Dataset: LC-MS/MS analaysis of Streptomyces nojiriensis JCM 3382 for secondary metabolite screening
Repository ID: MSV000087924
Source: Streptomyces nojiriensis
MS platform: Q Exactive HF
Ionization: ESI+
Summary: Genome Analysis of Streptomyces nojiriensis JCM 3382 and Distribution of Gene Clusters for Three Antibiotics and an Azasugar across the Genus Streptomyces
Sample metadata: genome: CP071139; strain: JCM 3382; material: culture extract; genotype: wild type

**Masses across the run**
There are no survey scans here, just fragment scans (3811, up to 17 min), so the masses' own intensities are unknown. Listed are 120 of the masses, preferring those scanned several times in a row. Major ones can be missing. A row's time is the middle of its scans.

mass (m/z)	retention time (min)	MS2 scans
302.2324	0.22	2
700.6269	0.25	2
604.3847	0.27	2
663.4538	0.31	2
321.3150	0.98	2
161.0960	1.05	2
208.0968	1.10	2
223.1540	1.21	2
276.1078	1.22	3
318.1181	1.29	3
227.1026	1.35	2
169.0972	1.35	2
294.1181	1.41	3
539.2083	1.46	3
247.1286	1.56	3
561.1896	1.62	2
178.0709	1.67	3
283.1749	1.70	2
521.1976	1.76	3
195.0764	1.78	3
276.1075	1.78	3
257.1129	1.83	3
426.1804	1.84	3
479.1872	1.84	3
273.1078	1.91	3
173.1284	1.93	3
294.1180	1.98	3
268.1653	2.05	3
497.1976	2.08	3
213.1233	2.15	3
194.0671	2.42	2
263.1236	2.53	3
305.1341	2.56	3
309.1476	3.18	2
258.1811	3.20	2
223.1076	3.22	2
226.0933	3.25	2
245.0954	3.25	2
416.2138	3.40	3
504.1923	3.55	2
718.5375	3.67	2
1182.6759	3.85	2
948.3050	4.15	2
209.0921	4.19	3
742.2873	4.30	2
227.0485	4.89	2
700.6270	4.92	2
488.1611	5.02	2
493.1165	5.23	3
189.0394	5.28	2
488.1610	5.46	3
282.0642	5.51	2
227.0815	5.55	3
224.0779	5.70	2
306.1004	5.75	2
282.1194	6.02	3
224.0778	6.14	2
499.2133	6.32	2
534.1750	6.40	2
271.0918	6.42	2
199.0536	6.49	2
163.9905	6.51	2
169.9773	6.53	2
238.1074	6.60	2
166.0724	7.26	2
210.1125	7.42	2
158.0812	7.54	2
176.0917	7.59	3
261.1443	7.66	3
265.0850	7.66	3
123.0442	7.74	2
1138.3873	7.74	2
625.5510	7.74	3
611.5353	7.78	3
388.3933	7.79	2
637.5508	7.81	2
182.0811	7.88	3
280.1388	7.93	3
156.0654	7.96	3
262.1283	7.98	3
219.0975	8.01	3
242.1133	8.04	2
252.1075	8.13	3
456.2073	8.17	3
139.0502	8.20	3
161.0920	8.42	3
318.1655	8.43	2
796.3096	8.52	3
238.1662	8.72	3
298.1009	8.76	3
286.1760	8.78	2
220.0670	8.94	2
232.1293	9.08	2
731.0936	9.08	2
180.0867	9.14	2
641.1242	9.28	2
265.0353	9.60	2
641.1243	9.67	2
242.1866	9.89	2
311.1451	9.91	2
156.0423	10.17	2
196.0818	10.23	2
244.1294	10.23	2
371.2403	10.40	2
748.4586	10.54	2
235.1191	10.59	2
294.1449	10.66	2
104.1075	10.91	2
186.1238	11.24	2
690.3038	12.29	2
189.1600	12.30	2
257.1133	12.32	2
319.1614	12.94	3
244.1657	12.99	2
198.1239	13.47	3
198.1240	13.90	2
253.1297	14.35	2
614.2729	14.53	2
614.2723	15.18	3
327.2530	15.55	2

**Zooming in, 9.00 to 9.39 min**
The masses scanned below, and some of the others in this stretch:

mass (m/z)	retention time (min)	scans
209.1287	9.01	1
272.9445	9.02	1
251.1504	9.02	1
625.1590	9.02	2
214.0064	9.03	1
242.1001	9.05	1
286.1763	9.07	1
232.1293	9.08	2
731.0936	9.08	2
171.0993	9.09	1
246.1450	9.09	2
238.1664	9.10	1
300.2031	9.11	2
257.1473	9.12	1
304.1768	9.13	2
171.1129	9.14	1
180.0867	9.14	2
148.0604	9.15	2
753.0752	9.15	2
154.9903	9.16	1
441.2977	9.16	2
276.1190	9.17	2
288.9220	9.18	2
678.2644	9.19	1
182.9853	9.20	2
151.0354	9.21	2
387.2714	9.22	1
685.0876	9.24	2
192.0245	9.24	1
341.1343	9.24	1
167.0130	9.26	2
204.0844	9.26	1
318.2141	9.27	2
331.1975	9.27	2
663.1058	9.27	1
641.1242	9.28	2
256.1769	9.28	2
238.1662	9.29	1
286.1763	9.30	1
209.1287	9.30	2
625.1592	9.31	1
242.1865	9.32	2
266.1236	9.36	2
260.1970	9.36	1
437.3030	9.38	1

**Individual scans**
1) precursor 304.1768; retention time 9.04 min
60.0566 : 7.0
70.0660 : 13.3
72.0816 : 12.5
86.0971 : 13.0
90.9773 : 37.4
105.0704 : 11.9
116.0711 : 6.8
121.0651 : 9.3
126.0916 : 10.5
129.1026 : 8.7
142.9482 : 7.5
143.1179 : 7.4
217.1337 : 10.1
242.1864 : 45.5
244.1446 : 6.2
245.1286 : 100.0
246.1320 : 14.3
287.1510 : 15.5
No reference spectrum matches. No formula scored well. Losses from the precursor: NH3 to 287.1510. Low-mass fragments fit 143.1179 C7H15N2O+, 129.1026 C6H13N2O+, 126.0916 C7H12NO+, 116.0711 C5H10NO2+, 86.0971 C5H12N+.

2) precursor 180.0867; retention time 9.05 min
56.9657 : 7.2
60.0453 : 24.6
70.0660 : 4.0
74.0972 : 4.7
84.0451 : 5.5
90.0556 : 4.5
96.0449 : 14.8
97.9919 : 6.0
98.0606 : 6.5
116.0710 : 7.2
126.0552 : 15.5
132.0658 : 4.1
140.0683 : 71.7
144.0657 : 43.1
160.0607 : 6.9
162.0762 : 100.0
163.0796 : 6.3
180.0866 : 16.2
C6H14NO5+; most likely C6H13NO5 as [M+H]+. No structure assigned. (p = 0.98).
Structure candidates for C6H13NO5 [M+H]+, most likely first:
Nojirimycin, OCC1NC(O)C(O)C(O)C1O (0.10)
Glucosamine, NC1C(O)OC(CO)C(O)C1O (0.05)
something else (0.85)
Peak assignments:
60.0453 = C2H6NO+ (loss of C4H8O4)
70.0660 = C4H8N+ (loss of C2H6O5)
74.0972 = C4H12N+ (loss of C2H2O5)
84.0451 = C4H6NO+
90.0556 = C3H8NO2+ (loss of C3H6O3)
96.0449 = C5H6NO+
98.0606 = C5H8NO+
116.0710 = C5H10NO2+ (loss of CH2O2 + H2O)
126.0552 = C6H8NO2+ (loss of 3 H2O)
132.0658 = C5H10NO3+ (loss of CH4O2)
144.0657 = C6H10NO3+ (loss of 2 H2O)
162.0762 = C6H12NO4+ (loss of H2O)
180.0866 = precursor

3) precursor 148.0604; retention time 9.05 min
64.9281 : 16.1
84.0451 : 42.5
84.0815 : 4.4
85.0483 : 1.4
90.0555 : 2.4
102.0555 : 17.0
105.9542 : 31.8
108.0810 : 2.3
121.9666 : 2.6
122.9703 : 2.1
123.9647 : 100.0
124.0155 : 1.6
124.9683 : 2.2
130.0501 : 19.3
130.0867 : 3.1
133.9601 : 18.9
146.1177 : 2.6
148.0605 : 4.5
Composition C5H10NO4+; not identified further. Some main peaks are unassigned, so the spectrum may be mixed.

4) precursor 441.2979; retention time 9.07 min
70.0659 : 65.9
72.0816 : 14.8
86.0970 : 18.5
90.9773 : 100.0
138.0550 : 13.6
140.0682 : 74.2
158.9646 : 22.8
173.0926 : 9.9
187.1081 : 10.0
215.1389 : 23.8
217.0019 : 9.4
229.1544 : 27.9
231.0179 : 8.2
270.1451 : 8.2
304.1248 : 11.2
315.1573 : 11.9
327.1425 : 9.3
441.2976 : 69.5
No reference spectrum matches. No formula scored well. Low-mass fragments fit 173.0926 C7H13N2O3+, 138.0550 C7H8NO2+, 86.0970 C5H12N+.

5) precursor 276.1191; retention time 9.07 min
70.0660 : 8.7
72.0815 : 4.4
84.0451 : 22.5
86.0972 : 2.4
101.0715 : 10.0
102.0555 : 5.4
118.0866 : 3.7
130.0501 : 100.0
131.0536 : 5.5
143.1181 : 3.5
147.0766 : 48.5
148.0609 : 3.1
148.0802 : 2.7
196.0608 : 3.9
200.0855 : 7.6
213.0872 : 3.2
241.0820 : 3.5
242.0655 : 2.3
gamma-Glutamylglutamine, C10H17N3O6, [M+H]+, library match (level 2). SMILES N=C(O)CCC(N=C(O)CCC(N)C(=O)O)C(=O)O The spectrum does not separate it from Glu-Gln (NC(=O)CCC(NC(=O)C(N)CCC(=O)O)C(=O)O). (Organic acids and derivatives / Carboxylic acids and derivatives).
Peak assignments:
84.0451 = C4H6NO+ (loss of C6H12N2O5)
101.0715 = C4H9N2O+ (loss of C6H9NO5)
102.0555 = C4H8NO2+ (loss of C6H10N2O4)
130.0501 = C5H8NO3+ (loss of C5H10N2O3)
147.0766 = C5H11N2O3+ (loss of C5H7NO3)
148.0609 = C5H10NO4+ (loss of C5H8N2O2)
196.0608 = C9H10NO4+
213.0872 = C9H13N2O4+ (loss of CH5NO2)
241.0820 = C10H13N2O5+ (loss of H2O + NH3)

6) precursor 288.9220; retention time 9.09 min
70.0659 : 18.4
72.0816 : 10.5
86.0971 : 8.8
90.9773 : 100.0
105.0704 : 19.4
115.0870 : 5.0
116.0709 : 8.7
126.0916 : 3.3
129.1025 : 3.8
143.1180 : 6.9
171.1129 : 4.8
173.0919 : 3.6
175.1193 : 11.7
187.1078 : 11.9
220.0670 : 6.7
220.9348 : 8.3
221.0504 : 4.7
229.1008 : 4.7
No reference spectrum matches. No formula scored well. Low-mass fragments fit 86.0971 C5H12N+.

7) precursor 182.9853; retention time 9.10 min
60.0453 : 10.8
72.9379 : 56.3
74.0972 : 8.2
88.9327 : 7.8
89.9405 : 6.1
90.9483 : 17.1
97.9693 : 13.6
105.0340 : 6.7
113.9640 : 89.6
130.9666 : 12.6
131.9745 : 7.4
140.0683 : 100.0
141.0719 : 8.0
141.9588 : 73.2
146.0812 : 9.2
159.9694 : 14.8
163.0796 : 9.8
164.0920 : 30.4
Reads as inorganic or metal-containing ion. (p = 0.65)

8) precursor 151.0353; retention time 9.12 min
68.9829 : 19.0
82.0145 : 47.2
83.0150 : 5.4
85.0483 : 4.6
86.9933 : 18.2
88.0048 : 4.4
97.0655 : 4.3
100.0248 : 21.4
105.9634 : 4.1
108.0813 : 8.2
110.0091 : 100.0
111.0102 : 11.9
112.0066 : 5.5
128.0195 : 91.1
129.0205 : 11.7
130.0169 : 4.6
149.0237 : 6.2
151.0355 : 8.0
Likely magnesium adduct ion: MgC5H7N2O2+. (p = 0.79)

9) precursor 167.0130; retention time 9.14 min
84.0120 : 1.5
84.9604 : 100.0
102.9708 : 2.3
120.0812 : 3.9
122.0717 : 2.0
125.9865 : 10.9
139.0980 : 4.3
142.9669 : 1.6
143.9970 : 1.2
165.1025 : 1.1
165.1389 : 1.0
Reads as inorganic or metal-containing ion. (p = 0.80)

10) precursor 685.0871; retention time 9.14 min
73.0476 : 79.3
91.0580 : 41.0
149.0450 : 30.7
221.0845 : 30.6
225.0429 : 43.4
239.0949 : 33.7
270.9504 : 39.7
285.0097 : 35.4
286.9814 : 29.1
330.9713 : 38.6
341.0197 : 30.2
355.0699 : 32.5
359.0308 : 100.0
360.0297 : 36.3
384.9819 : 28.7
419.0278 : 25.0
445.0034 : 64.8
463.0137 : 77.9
Reads as siloxane background ion. (p = 0.95)

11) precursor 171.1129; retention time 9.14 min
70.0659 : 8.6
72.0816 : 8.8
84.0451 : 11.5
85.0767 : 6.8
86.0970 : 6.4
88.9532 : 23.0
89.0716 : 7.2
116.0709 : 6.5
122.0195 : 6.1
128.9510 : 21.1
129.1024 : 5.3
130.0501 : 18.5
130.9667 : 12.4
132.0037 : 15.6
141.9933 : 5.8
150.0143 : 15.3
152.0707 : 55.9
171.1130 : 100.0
Best ion formula, uncertain: C8H15N2O2+. The call may need more than this one scan.

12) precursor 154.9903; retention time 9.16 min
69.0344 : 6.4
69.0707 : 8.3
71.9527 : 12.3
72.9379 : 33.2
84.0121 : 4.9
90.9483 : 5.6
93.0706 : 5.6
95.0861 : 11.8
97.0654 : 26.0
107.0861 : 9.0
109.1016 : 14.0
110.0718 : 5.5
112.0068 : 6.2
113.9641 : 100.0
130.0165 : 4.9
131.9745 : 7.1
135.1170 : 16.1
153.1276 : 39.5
Likely iron adduct ion: FeC4H7N2O+. (p = 0.95)

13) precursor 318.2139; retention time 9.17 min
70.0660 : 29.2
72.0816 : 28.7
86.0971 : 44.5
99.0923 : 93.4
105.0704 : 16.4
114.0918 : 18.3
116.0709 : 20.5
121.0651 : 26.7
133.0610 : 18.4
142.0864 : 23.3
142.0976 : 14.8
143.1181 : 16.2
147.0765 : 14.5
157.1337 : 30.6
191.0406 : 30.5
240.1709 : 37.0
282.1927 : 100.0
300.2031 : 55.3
Best ion formula, uncertain: C13H28N5O4+. Another ion of the same compound would help confirm this. (p = 0.73).
Peak assignments:
70.0660 = C4H8N+
72.0816 = C4H10N+
86.0971 = C5H12N+
99.0923 = C5H11N2+
105.0704 = C8H9+
114.0918 = C6H12NO+
116.0709 = C5H10NO2+
121.0651 = C8H9O+
133.0610 = C4H9N2O3+ (loss of C9H19N3O)
142.0864 = C7H12NO2+ (loss of C6H16N4O2)
142.0976 = C6H12N3O+ (loss of C7H16N2O3)
143.1181 = C7H15N2O+ (loss of C6H13N3O3)
147.0765 = C5H11N2O3+ (loss of C8H17N3O)
157.1337 = C8H17N2O+ (loss of C5H11N3O3)
240.1709 = C12H22N3O2+ (loss of CH6N2O2)
282.1927 = C13H24N5O2+ (loss of 2 H2O)
300.2031 = C13H26N5O3+ (loss of H2O)

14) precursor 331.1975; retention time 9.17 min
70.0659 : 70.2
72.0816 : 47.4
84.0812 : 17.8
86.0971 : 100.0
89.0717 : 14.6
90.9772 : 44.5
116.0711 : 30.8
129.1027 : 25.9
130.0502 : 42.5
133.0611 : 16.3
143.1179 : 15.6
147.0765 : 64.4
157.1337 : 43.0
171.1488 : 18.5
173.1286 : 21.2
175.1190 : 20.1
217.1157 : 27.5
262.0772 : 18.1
C14H27N4O5+; most likely C14H26N4O5 as [M+H]+. No structure assigned. (p = 0.98).
Peak assignments:
70.0659 = C4H8N+
72.0816 = C4H10N+
84.0812 = C5H10N+
86.0971 = C5H12N+
89.0717 = C3H9N2O+
116.0711 = C5H10NO2+
129.1027 = C6H13N2O+
130.0502 = C5H8NO3+
133.0611 = C4H9N2O3+ (loss of C10H18N2O2)
143.1179 = C7H15N2O+ (loss of C7H12N2O4)
147.0765 = C5H11N2O3+ (loss of C9H16N2O2)
157.1337 = C8H17N2O+ (loss of C6H10N2O4)
171.1488 = C9H19N2O+ (loss of C5H8N2O4)
173.1286 = C8H17N2O2+ (loss of C6H10N2O3)
175.1190 = C6H15N4O2+ (loss of C8H12O3)

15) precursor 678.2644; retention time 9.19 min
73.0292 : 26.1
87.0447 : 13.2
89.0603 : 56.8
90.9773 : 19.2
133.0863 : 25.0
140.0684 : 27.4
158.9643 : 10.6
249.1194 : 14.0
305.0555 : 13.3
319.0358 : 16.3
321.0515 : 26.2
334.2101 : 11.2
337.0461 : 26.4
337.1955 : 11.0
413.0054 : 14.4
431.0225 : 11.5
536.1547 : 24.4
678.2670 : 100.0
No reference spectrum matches. No formula scored well. Low-mass fragments fit 133.0863 C6H13O3+, 89.0603 C4H9O2+, 87.0447 C4H7O2+.

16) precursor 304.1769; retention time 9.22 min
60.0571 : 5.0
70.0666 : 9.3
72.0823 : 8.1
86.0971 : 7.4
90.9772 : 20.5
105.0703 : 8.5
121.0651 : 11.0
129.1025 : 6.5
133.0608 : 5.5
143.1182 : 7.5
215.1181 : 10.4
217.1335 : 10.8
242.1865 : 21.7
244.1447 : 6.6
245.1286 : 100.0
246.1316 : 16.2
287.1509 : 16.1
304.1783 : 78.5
Best ion formula, uncertain: C15H22N5O2+. The call may need more than this one scan. (p = 0.67).
Structure candidates for C15H21N5O2 [M+H]+, most likely first:
N=C(N)NCCCC1NC(=O)C(Cc2ccccc2)NC1=O (0.15)
something else (0.85)
Peak assignments:
86.0971 = C5H12N+
105.0703 = C8H9+ (loss of C7H13N5O2)
121.0651 = C8H9O+ (loss of C7H13N5O)
129.1025 = C6H13N2O+ (loss of C9H9N3O)
143.1182 = C7H15N2O+ (loss of C8H7N3O)
215.1181 = C13H15N2O+ (loss of C2H7N3O)
217.1335 = C13H17N2O+ (loss of C2H5N3O)
244.1447 = C14H18N3O+ (loss of CH4N2O)
245.1286 = C14H17N2O2+ (loss of CH5N3)
287.1509 = C15H19N4O2+ (loss of NH3)
304.1783 = precursor

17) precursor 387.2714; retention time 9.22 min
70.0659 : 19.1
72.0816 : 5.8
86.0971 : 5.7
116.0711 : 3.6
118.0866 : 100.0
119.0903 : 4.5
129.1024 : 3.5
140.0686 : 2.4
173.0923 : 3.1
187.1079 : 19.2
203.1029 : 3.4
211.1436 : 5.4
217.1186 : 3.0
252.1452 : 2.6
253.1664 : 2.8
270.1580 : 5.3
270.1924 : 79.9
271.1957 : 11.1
Best ion formula, uncertain: C17H35N6O4+. (p = 0.64).
Peak assignments:
70.0659 = C4H8N+
72.0816 = C4H10N+
86.0971 = C5H12N+
118.0866 = C5H12NO2+
187.1079 = C8H15N2O3+
270.1924 = C12H24N5O2+ (loss of C5H11NO2)

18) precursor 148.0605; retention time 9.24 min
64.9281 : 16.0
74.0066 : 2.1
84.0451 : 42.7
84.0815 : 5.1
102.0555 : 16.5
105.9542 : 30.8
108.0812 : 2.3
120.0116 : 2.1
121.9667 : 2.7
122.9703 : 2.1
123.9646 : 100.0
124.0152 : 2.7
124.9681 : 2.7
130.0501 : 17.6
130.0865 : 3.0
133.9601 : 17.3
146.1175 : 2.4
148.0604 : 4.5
Composition C5H10NO4+; not identified further. Some main peaks are unassigned, so the spectrum may be mixed.

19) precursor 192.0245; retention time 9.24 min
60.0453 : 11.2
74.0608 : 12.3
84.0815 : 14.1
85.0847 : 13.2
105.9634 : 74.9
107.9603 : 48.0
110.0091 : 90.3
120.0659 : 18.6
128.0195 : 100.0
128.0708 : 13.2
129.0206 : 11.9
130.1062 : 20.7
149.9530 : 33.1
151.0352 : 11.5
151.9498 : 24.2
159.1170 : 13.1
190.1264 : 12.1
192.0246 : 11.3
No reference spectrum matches. No formula scored well.

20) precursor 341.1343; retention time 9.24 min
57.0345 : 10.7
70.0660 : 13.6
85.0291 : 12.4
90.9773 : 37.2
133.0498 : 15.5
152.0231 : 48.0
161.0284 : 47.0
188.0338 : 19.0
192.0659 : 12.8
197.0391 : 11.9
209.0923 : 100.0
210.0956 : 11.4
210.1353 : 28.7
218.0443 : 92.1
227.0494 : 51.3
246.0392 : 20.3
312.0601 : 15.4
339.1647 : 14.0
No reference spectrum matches. No formula scored well. Losses from the precursor: C5H8O4 to 209.0923. Low-mass fragments fit 133.0498 C5H9O4+, 85.0291 C4H5O2+.

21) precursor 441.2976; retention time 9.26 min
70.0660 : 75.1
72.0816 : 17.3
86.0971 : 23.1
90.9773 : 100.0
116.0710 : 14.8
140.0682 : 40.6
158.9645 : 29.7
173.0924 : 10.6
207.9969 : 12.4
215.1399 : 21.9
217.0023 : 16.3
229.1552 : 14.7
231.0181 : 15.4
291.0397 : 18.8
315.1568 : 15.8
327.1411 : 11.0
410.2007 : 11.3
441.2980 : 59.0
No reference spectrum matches. No formula scored well. Low-mass fragments fit 173.0924 C7H13N2O3+, 116.0710 C5H10NO2+, 86.0971 C5H12N+.

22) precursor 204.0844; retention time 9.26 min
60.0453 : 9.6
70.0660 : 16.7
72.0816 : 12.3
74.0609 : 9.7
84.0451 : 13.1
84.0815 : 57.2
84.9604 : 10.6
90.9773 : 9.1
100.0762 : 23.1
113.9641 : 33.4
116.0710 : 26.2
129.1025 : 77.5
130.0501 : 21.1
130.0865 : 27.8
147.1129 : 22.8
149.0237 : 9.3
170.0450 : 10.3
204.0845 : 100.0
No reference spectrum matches. No formula scored well. Low-mass fragments fit 130.0501 C5H8NO3+.

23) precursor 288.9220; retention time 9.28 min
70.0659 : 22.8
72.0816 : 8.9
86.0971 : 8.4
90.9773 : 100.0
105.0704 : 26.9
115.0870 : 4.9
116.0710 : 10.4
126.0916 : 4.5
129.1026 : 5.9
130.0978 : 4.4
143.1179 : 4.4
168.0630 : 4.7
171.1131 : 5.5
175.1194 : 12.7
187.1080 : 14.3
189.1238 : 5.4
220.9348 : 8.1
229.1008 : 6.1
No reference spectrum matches. No formula scored well. Low-mass fragments fit 86.0971 C5H12N+.

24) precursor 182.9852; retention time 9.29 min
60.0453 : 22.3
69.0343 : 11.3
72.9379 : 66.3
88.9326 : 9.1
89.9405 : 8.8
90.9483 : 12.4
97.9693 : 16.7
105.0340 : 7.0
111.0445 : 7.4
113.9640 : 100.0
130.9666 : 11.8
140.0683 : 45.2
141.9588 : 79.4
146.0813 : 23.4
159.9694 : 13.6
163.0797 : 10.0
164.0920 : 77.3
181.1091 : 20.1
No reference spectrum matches. No formula scored well.

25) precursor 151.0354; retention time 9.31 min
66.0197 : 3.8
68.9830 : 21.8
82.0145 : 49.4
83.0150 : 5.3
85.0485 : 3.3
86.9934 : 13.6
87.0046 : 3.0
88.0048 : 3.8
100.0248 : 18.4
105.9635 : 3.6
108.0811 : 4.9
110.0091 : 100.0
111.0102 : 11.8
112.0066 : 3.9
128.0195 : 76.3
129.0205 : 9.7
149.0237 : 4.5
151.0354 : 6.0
Likely magnesium adduct ion: MgC5H7N2O2+. This scan alone may not settle the call. (p = 0.77)

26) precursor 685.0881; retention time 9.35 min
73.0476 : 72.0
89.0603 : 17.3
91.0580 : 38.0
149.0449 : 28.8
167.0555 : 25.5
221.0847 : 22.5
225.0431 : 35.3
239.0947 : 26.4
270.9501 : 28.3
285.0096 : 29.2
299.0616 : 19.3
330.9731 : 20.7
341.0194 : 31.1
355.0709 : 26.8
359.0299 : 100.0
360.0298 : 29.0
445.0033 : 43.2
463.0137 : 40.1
Reads as siloxane background ion. (p = 0.95)

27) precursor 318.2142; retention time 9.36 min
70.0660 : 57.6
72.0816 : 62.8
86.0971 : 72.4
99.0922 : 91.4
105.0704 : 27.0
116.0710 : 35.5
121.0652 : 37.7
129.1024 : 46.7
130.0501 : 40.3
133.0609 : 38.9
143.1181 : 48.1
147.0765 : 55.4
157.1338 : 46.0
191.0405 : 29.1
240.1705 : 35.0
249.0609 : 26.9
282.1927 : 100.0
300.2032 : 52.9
Best ion formula, uncertain: C13H28N5O4+. Another ion of the same compound would help confirm this. (p = 0.66).
Peak assignments:
70.0660 = C4H8N+
72.0816 = C4H10N+
86.0971 = C5H12N+
99.0922 = C5H11N2+
105.0704 = C8H9+
116.0710 = C5H10NO2+
121.0652 = C8H9O+
129.1024 = C6H13N2O+ (loss of C7H15N3O3)
130.0501 = C5H8NO3+ (loss of C8H20N4O)
133.0609 = C4H9N2O3+ (loss of C9H19N3O)
143.1181 = C7H15N2O+ (loss of C6H13N3O3)
147.0765 = C5H11N2O3+ (loss of C8H17N3O)
157.1338 = C8H17N2O+ (loss of C5H11N3O3)
240.1705 = C12H22N3O2+ (loss of CH6N2O2)
282.1927 = C13H24N5O2+ (loss of 2 H2O)
300.2032 = C13H26N5O3+ (loss of H2O)

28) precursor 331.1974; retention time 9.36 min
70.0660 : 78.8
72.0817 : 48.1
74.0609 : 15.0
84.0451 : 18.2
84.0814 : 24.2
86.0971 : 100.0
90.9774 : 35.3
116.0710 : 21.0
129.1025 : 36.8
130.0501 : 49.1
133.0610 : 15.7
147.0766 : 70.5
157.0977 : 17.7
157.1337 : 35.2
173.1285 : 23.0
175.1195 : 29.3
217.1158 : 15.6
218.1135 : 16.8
C14H27N4O5+; most likely C14H26N4O5 as [M+H]+. No structure assigned. (p = 0.98).
Peak assignments:
70.0660 = C4H8N+
72.0817 = C4H10N+
74.0609 = C3H8NO+
84.0451 = C4H6NO+
84.0814 = C5H10N+
86.0971 = C5H12N+
116.0710 = C5H10NO2+
129.1025 = C6H13N2O+
130.0501 = C5H8NO3+
133.0610 = C4H9N2O3+ (loss of C10H18N2O2)
147.0766 = C5H11N2O3+ (loss of C9H16N2O2)
157.0977 = C7H13N2O2+ (loss of C7H14N2O3)
157.1337 = C8H17N2O+ (loss of C6H10N2O4)
173.1285 = C8H17N2O2+ (loss of C6H10N2O3)
175.1195 = C6H15N4O2+ (loss of C8H12O3)
218.1135 = C8H16N3O4+ (loss of C6H11NO)

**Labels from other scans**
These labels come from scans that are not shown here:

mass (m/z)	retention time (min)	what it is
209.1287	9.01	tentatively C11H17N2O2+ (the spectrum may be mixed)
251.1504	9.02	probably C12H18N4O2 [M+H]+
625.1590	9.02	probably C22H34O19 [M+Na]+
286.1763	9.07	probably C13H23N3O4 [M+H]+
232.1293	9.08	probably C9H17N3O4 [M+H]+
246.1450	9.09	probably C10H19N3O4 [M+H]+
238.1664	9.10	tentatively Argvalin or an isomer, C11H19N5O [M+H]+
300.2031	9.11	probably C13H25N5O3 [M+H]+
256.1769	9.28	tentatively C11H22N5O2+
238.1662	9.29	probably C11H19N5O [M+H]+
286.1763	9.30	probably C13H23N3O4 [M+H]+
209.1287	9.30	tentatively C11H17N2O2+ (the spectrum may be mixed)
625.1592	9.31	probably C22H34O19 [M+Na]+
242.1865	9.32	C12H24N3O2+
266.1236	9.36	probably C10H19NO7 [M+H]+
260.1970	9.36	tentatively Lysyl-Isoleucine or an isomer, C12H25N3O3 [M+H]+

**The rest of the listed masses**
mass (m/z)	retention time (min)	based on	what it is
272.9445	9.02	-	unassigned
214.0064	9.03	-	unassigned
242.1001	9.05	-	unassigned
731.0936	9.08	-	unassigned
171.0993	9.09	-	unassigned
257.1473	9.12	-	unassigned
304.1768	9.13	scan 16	tentatively C15H22N5O2+
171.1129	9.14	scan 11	tentatively C8H15N2O2+
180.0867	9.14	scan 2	probably C6H13NO5 [M+H]+
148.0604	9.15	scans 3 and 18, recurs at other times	probably C5H10NO4+ (the spectrum may be mixed) (perhaps background, or a peak's tail)
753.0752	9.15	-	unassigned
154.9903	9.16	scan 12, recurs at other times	probably an iron adduct ion (perhaps background, or a peak's tail)
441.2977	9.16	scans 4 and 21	unassigned
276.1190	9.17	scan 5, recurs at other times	putatively gamma-Glutamylglutamine or an isomer, C10H17N3O6 [M+H]+ (perhaps background, or a peak's tail)
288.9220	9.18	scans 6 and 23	unassigned
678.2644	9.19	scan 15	unassigned
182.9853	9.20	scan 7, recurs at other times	probably an inorganic or metal-containing ion (perhaps background, or a peak's tail)
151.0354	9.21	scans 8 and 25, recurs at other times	probably a magnesium adduct ion (perhaps background, or a peak's tail)
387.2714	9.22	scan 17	tentatively C17H35N6O4+
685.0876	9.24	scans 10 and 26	probably a siloxane background ion
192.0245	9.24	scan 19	unassigned
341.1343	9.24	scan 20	unassigned
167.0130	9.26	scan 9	probably an inorganic or metal-containing ion
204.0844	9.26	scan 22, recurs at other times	unassigned (perhaps background, or a peak's tail)
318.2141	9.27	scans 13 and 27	tentatively C13H28N5O4+
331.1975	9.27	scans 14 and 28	probably C14H26N4O5 [M+H]+
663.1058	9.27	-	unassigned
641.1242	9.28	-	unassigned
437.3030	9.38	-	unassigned